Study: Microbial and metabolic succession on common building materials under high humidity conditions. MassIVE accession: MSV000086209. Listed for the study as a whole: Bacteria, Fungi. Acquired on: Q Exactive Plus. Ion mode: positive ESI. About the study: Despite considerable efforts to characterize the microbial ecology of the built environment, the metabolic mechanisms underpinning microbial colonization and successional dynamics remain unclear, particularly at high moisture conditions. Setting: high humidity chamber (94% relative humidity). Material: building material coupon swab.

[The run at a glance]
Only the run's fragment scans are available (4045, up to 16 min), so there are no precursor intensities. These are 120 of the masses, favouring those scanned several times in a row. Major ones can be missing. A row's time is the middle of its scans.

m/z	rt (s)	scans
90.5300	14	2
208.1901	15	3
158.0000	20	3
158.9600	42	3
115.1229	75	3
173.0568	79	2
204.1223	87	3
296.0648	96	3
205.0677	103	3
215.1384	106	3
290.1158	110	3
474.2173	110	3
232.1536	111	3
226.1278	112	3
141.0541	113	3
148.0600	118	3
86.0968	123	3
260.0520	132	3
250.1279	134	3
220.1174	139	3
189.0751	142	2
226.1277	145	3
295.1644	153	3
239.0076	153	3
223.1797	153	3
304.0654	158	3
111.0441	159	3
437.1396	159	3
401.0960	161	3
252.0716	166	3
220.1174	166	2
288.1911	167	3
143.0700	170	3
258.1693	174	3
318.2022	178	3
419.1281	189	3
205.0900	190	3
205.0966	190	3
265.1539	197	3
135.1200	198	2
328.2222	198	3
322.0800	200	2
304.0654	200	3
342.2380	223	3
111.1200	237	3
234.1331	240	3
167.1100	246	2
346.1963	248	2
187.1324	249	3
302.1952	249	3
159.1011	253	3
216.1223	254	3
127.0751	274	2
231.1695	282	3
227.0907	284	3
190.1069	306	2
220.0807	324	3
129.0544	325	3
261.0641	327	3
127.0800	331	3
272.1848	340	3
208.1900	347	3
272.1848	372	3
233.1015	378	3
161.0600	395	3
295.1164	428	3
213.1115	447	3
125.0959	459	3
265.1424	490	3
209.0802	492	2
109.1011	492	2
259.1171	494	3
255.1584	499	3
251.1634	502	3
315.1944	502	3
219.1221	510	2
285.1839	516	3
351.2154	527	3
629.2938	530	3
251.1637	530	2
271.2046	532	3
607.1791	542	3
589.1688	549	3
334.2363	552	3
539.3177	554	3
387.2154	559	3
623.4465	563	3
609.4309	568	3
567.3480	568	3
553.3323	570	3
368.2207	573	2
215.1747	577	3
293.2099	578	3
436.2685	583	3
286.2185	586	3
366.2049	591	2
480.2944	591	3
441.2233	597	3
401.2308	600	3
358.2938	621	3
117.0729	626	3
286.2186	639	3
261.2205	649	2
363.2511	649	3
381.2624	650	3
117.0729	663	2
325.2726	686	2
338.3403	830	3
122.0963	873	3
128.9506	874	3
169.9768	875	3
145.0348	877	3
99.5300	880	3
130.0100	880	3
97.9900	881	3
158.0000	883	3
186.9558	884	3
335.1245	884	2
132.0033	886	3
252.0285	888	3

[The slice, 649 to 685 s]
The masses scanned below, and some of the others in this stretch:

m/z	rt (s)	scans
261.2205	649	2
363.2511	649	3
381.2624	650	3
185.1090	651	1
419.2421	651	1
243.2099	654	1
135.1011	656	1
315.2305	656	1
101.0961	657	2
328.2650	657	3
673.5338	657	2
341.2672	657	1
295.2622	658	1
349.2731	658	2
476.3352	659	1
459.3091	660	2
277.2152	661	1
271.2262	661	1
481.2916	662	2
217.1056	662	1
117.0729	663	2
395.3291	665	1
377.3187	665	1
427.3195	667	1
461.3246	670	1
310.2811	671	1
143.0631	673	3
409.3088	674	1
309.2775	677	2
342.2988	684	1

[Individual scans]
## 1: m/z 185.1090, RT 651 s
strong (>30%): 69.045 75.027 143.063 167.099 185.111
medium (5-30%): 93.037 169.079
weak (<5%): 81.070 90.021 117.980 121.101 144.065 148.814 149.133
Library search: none. Formula: undetermined. Losses from the precursor: H2O to 167.099, C3H6 to 143.063.

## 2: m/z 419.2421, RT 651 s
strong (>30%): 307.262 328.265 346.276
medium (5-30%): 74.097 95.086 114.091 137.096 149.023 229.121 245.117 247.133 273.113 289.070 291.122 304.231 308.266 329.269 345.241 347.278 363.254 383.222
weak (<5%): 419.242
Ion formula probably C24H35O6+. Some main peaks are unassigned, so the spectrum may be mixed.

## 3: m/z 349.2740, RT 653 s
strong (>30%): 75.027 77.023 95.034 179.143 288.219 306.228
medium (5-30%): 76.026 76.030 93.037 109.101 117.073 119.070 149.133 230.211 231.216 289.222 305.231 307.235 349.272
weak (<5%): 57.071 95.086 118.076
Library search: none. Formula: undetermined. Small ions: 149.133 C11H17+, 119.070 C5H11O3+, 109.101 C8H13+, 77.023 C2H5O3+.

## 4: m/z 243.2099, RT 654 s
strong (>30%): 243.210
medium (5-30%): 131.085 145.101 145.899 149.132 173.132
The ion is C18H27+. Estimated probability 0.98.
Fragment ions:
- 131.085 C10H11+
- 145.101 C11H13+ loss of C7H14
- 149.132 C11H17+ loss of C7H10
- 173.132 C13H17+ loss of C5H10
- 243.210 C18H27+ (precursor)

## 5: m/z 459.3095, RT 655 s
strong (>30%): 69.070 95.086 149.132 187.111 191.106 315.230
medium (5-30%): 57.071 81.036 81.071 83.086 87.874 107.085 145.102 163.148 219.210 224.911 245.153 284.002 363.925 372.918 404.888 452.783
Ion formula probably C28H43O5+. Estimated probability 0.59.
Structure candidates, most likely first:
- CC(=CCOC(=O)C12CCC(C(=O)O1)C2(C)C)CCC1C(=O)CCC2C(C)(C)CCCC12C as [M+H]+, p=0.14
- Makisteron-A, CC(CC(O)C(C)(O)C1CCC2(O)C3=CC(=O)C4CC(O)C(O)CC4(C)C3CCC12C)C(C)(C)O as [M+H-2H2O]+, p=0.05
- none of these, p=0.81
Fragment ions:
- 57.071 C4H9+
- 69.070 C5H9+
- 81.071 C6H9+
- 83.086 C6H11+
- 95.086 C7H11+
- 107.085 C8H11+
- 145.102 C11H13+
- 149.132 C11H17+
- 163.148 C12H19+
- 187.111 C13H15O+
- 191.106 C12H15O2+
- 219.210 C16H27+
- 245.153 C16H21O2+

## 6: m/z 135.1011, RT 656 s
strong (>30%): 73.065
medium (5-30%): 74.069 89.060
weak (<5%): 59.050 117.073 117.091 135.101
Likely 2-(2-Ethoxyethoxy)ethanol, CCOCCOCCO (C6H14O3, [M+H]+). Estimated probability 0.80.
Structure candidates for C6H14O3 [M+H]+, most likely first:
- 2-(2-Ethoxyethoxy)ethanol, CCOCCOCCO, p=0.80
- none of these, p=0.20
Fragment ions:
- 59.050 C3H7O+ loss of C3H8O2
- 73.065 C4H9O+ (piece *CCOCC)
- 89.060 C4H9O2+ loss of C2H6O
- 135.101 C6H15O3+ (precursor)

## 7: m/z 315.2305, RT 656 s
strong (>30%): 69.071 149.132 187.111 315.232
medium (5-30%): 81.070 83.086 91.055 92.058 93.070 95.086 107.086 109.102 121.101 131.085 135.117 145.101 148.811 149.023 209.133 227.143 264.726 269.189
The ion is C21H31O2+. Estimated probability 0.99.
Fragment ions:
- 69.071 C5H9+
- 81.070 C6H9+
- 83.086 C6H11+
- 91.055 C7H7+
- 93.070 C7H9+
- 95.086 C7H11+
- 107.086 C8H11+
- 109.102 C8H13+
- 121.101 C9H13+
- 131.085 C10H11+
- 135.117 C10H15+
- 145.101 C11H13+
- 149.132 C11H17+
- 187.111 C13H15O+
- 227.143 C16H19O+ loss of C5H12O
- 269.189 C19H25O+ loss of C2H6O
- 315.232 C21H31O2+ (precursor)

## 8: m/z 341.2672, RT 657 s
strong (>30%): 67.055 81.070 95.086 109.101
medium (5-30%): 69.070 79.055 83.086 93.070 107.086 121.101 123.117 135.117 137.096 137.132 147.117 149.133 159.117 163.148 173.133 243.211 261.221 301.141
The ion is C20H37O4+. Estimated probability 1.00.
Fragment ions:
- 67.055 C5H7+
- 69.070 C5H9+
- 79.055 C6H7+
- 81.070 C6H9+
- 83.086 C6H11+
- 93.070 C7H9+
- 95.086 C7H11+
- 107.086 C8H11+
- 109.101 C8H13+
- 121.101 C9H13+
- 123.117 C9H15+
- 135.117 C10H15+
- 137.096 C9H13O+
- 137.132 C10H17+
- 147.117 C11H15+
- 149.133 C11H17+
- 159.117 C12H15+
- 163.148 C12H19+
- 173.133 C13H17+
- 243.211 C18H27+
- 261.221 C18H29O+

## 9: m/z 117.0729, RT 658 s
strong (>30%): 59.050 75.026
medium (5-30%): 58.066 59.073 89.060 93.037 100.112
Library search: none. Formula: undetermined. Losses from the precursor: C3H6 to 75.026.

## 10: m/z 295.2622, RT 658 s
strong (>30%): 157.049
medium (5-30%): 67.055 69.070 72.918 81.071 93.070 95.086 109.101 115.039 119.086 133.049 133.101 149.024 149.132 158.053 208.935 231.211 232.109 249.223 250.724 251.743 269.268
Ion formula probably C19H35O2+. Some main peaks are unassigned, so the spectrum may be mixed.

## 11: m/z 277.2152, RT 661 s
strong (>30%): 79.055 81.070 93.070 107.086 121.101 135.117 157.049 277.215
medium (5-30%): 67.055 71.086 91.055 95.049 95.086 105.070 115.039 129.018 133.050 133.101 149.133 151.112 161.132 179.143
The ion is C18H29O2+. Estimated probability 1.00.
Fragment ions:
- 67.055 C5H7+
- 71.086 C5H11+
- 79.055 C6H7+
- 81.070 C6H9+
- 91.055 C7H7+
- 93.070 C7H9+
- 95.049 C6H7O+
- 95.086 C7H11+
- 105.070 C8H9+
- 107.086 C8H11+
- 121.101 C9H13+
- 133.101 C10H13+
- 135.117 C10H15+
- 149.133 C11H17+
- 151.112 C10H15O+
- 161.132 C12H17+
- 179.143 C12H19O+ loss of C6H10O
- 277.215 C18H29O2+ (precursor)

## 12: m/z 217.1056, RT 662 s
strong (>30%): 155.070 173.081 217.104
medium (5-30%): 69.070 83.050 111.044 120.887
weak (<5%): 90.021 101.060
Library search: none. Candidate ion formulas, none certain: C10H17O5+, score 0.54. Top candidate: [M+H]+ of C10H16O5. Under C10H17O5+: peaks explained: 173.081 C8H13O4+, 155.070 C8H11O3+, 111.044 C6H7O2+, 101.060 C5H9O2+, 83.050 C5H7O+, 69.070 C5H9+.

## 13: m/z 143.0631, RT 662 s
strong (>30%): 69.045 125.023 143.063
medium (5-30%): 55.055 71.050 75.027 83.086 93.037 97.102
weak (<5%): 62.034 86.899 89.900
C6H11N2S+; most likely C6H10N2S as [M+H]+. No structure assigned. This scan alone may not settle the call. Estimated probability 0.89.
Structure candidates for C6H10N2S [M+H]+, most likely first:
- 3-imidazol-1-ylpropane-1-thiol, SCCCn1ccnc1, p=0.17
- none of these, p=0.83
Fragment ions:
- 55.055 C4H7+ loss of C2H4N2S
- 69.045 C3H5N2+ loss of C3H6S
- 75.027 C3H7S+ loss of C3H4N2
- 83.086 C6H11+ loss of N2S
- 143.063 C6H11N2S+ (precursor)

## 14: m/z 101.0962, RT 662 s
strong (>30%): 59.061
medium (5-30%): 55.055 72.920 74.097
Ion formula probably C6H13O+. This scan alone may not settle the call. Some main peaks are unassigned, so the spectrum may be mixed.

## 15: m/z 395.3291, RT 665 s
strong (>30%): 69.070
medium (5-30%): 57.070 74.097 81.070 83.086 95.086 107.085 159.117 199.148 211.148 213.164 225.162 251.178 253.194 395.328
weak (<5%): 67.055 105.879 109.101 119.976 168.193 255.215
The ion is C28H43O+. Estimated probability 0.98. Class: Steroids and steroid derivatives.
Fragment ions:
- 57.070 C4H9+
- 67.055 C5H7+
- 69.070 C5H9+
- 81.070 C6H9+
- 83.086 C6H11+
- 95.086 C7H11+
- 107.085 C8H11+
- 109.101 C8H13+
- 159.117 C12H15+
- 199.148 C15H19+
- 211.148 C16H19+
- 213.164 C16H21+
- 251.178 C19H23+
- 253.194 C19H25+
- 395.328 C28H43O+ (precursor)

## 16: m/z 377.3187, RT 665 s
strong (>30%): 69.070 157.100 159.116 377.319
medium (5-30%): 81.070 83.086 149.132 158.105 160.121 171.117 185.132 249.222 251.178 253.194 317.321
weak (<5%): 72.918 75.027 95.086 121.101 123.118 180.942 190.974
The ion is C28H41+. Estimated probability 0.99.
Structure candidates for C28H44O2 [M+H-2H2O]+, most likely first:
- CC1=C(C=CC2=CCCC3(C)C2CCC3C(C)C=CC(C)C(C)C)CC(O)CC1O, p=0.06
- CC(C)C(C)C=CC(C)C1CCC2C3=C(CCC21C)C1(C)CCC(O)CC1(O)C=C3 (in silico), p=0.05
- none of these, p=0.89
Fragment ions:
- 69.070 C5H9+
- 81.070 C6H9+
- 83.086 C6H11+
- 95.086 C7H11+
- 121.101 C9H13+
- 123.118 C9H15+
- 149.132 C11H17+
- 157.100 C12H13+
- 159.116 C12H15+
- 171.117 C13H15+
- 185.132 C14H17+
- 253.194 C19H25+
- 377.319 C28H41+ (precursor)

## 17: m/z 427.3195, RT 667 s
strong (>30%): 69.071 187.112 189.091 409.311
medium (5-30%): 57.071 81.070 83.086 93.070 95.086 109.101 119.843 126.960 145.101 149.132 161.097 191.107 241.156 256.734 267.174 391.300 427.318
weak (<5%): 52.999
The ion is C28H43O3+. Estimated probability 0.99. Class: Steroids and steroid derivatives.
Fragment ions:
- 57.071 C4H9+
- 69.071 C5H9+
- 81.070 C6H9+
- 83.086 C6H11+
- 93.070 C7H9+
- 95.086 C7H11+
- 109.101 C8H13+
- 145.101 C11H13+
- 149.132 C11H17+
- 161.097 C11H13O+
- 187.112 C13H15O+
- 189.091 C12H13O2+
- 191.107 C12H15O2+
- 267.174 C19H23O+
- 391.300 C28H39O+ loss of 2 H2O
- 409.311 C28H41O2+ loss of H2O
- 427.318 C28H43O3+ (precursor)

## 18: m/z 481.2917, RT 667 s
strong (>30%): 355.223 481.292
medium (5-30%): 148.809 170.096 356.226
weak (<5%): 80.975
Ion formula probably C28H42NaO5+. This scan alone may not settle the call.

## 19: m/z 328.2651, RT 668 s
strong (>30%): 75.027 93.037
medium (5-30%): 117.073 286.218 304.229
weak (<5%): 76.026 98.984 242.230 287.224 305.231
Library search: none. Candidate ion formulas, none certain: C19H38NOS+, score 0.27. Losses from the precursor: C3H6 to 286.218.

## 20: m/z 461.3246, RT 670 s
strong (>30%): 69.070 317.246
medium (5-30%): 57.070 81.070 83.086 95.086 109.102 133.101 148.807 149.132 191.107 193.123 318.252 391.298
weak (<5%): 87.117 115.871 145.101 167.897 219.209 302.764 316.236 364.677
The ion is C28H45O5+. Estimated probability 0.98.
Fragment ions:
- 57.070 C4H9+
- 69.070 C5H9+
- 81.070 C6H9+
- 83.086 C6H11+
- 95.086 C7H11+
- 109.102 C8H13+
- 133.101 C10H13+
- 145.101 C11H13+
- 149.132 C11H17+
- 191.107 C12H15O2+
- 193.123 C12H17O2+
- 317.246 C21H33O2+

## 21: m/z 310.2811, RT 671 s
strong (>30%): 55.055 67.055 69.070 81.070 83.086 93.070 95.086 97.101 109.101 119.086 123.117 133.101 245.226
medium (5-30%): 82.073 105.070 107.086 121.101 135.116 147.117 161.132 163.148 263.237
The ion is C20H37O2+. Estimated probability 0.98. Class: Fatty Acyls. What was isolated is the M+1 isotope of that ion.

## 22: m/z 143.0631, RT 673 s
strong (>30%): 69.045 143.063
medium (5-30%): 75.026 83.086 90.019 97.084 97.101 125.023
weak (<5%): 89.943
C6H11N2S+; most likely C6H10N2S as [M+H]+. No structure assigned. This scan alone may not settle the call. Estimated probability 0.83.
Structure candidates for C6H10N2S [M+H]+, most likely first:
- 3-imidazol-1-ylpropane-1-thiol, SCCCn1ccnc1, p=0.34
- none of these, p=0.66
Fragment ions:
- 69.045 C3H5N2+ loss of C3H6S
- 75.026 C3H7S+ loss of C3H4N2
- 83.086 C6H11+ loss of N2S
- 143.063 C6H11N2S+ (precursor)

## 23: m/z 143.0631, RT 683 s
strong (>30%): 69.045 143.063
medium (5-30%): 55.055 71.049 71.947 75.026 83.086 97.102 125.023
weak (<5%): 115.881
C6H11N2S+; most likely C6H10N2S as [M+H]+. No structure assigned. This scan alone may not settle the call. Estimated probability 0.83.
Structure candidates for C6H10N2S [M+H]+, most likely first:
- 3-imidazol-1-ylpropane-1-thiol, SCCCn1ccnc1, p=0.21
- 1-imidazol-1-ylpropane-2-thiol, CC(S)Cn1ccnc1, p=0.03
- none of these, p=0.76
Fragment ions:
- 55.055 C4H7+ loss of C2H4N2S
- 69.045 C3H5N2+ loss of C3H6S
- 75.026 C3H7S+ loss of C3H4N2
- 83.086 C6H11+ loss of N2S
- 143.063 C6H11N2S+ (precursor)

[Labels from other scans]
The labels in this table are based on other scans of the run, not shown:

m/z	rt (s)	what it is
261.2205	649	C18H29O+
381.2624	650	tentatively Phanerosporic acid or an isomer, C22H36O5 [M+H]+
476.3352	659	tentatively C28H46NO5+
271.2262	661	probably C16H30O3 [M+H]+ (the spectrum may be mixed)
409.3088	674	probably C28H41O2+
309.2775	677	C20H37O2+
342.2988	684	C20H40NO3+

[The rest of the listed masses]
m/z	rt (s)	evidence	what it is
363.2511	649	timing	probably [M+H-H2O]+ of the molecule that gives 381.2624 (tentatively Phanerosporic acid or an isomer)
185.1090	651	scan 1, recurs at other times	unknown (perhaps background, or a peak's tail)
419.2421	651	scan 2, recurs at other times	tentatively C24H35O6+ (the spectrum may be mixed) (perhaps background, or a peak's tail)
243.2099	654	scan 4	C18H27+
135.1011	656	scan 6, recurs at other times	likely 2-(2-Ethoxyethoxy)ethanol, C6H14O3 [M+H]+, usually a lab contaminant (perhaps background, or a peak's tail)
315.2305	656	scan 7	C21H31O2+
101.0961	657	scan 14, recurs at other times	tentatively C6H13O+ (the spectrum may be mixed) (perhaps background, or a peak's tail)
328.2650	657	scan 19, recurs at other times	unknown (perhaps background, or a peak's tail)
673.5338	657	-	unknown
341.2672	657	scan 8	C20H37O4+
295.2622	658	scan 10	tentatively C19H35O2+ (the spectrum may be mixed)
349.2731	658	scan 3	unknown
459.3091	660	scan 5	tentatively C28H43O5+
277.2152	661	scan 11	C18H29O2+
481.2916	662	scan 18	tentatively C28H42NaO5+
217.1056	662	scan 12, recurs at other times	unknown (perhaps background, or a peak's tail)
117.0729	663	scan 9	unknown
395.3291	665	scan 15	C28H43O+
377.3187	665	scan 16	C28H41+
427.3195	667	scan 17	C28H43O3+
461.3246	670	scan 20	C28H45O5+
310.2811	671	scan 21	perhaps an isotope peak of C20H37O2+
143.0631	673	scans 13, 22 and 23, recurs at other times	probably C6H10N2S [M+H]+ (perhaps background, or a peak's tail)

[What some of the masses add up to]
- At 650 s, 2 masses probably come from one molecule, tentatively Phanerosporic acid or an isomer (C22H36O5): 381.2624 [M+H]+ and 363.2511 [M+H-H2O]+.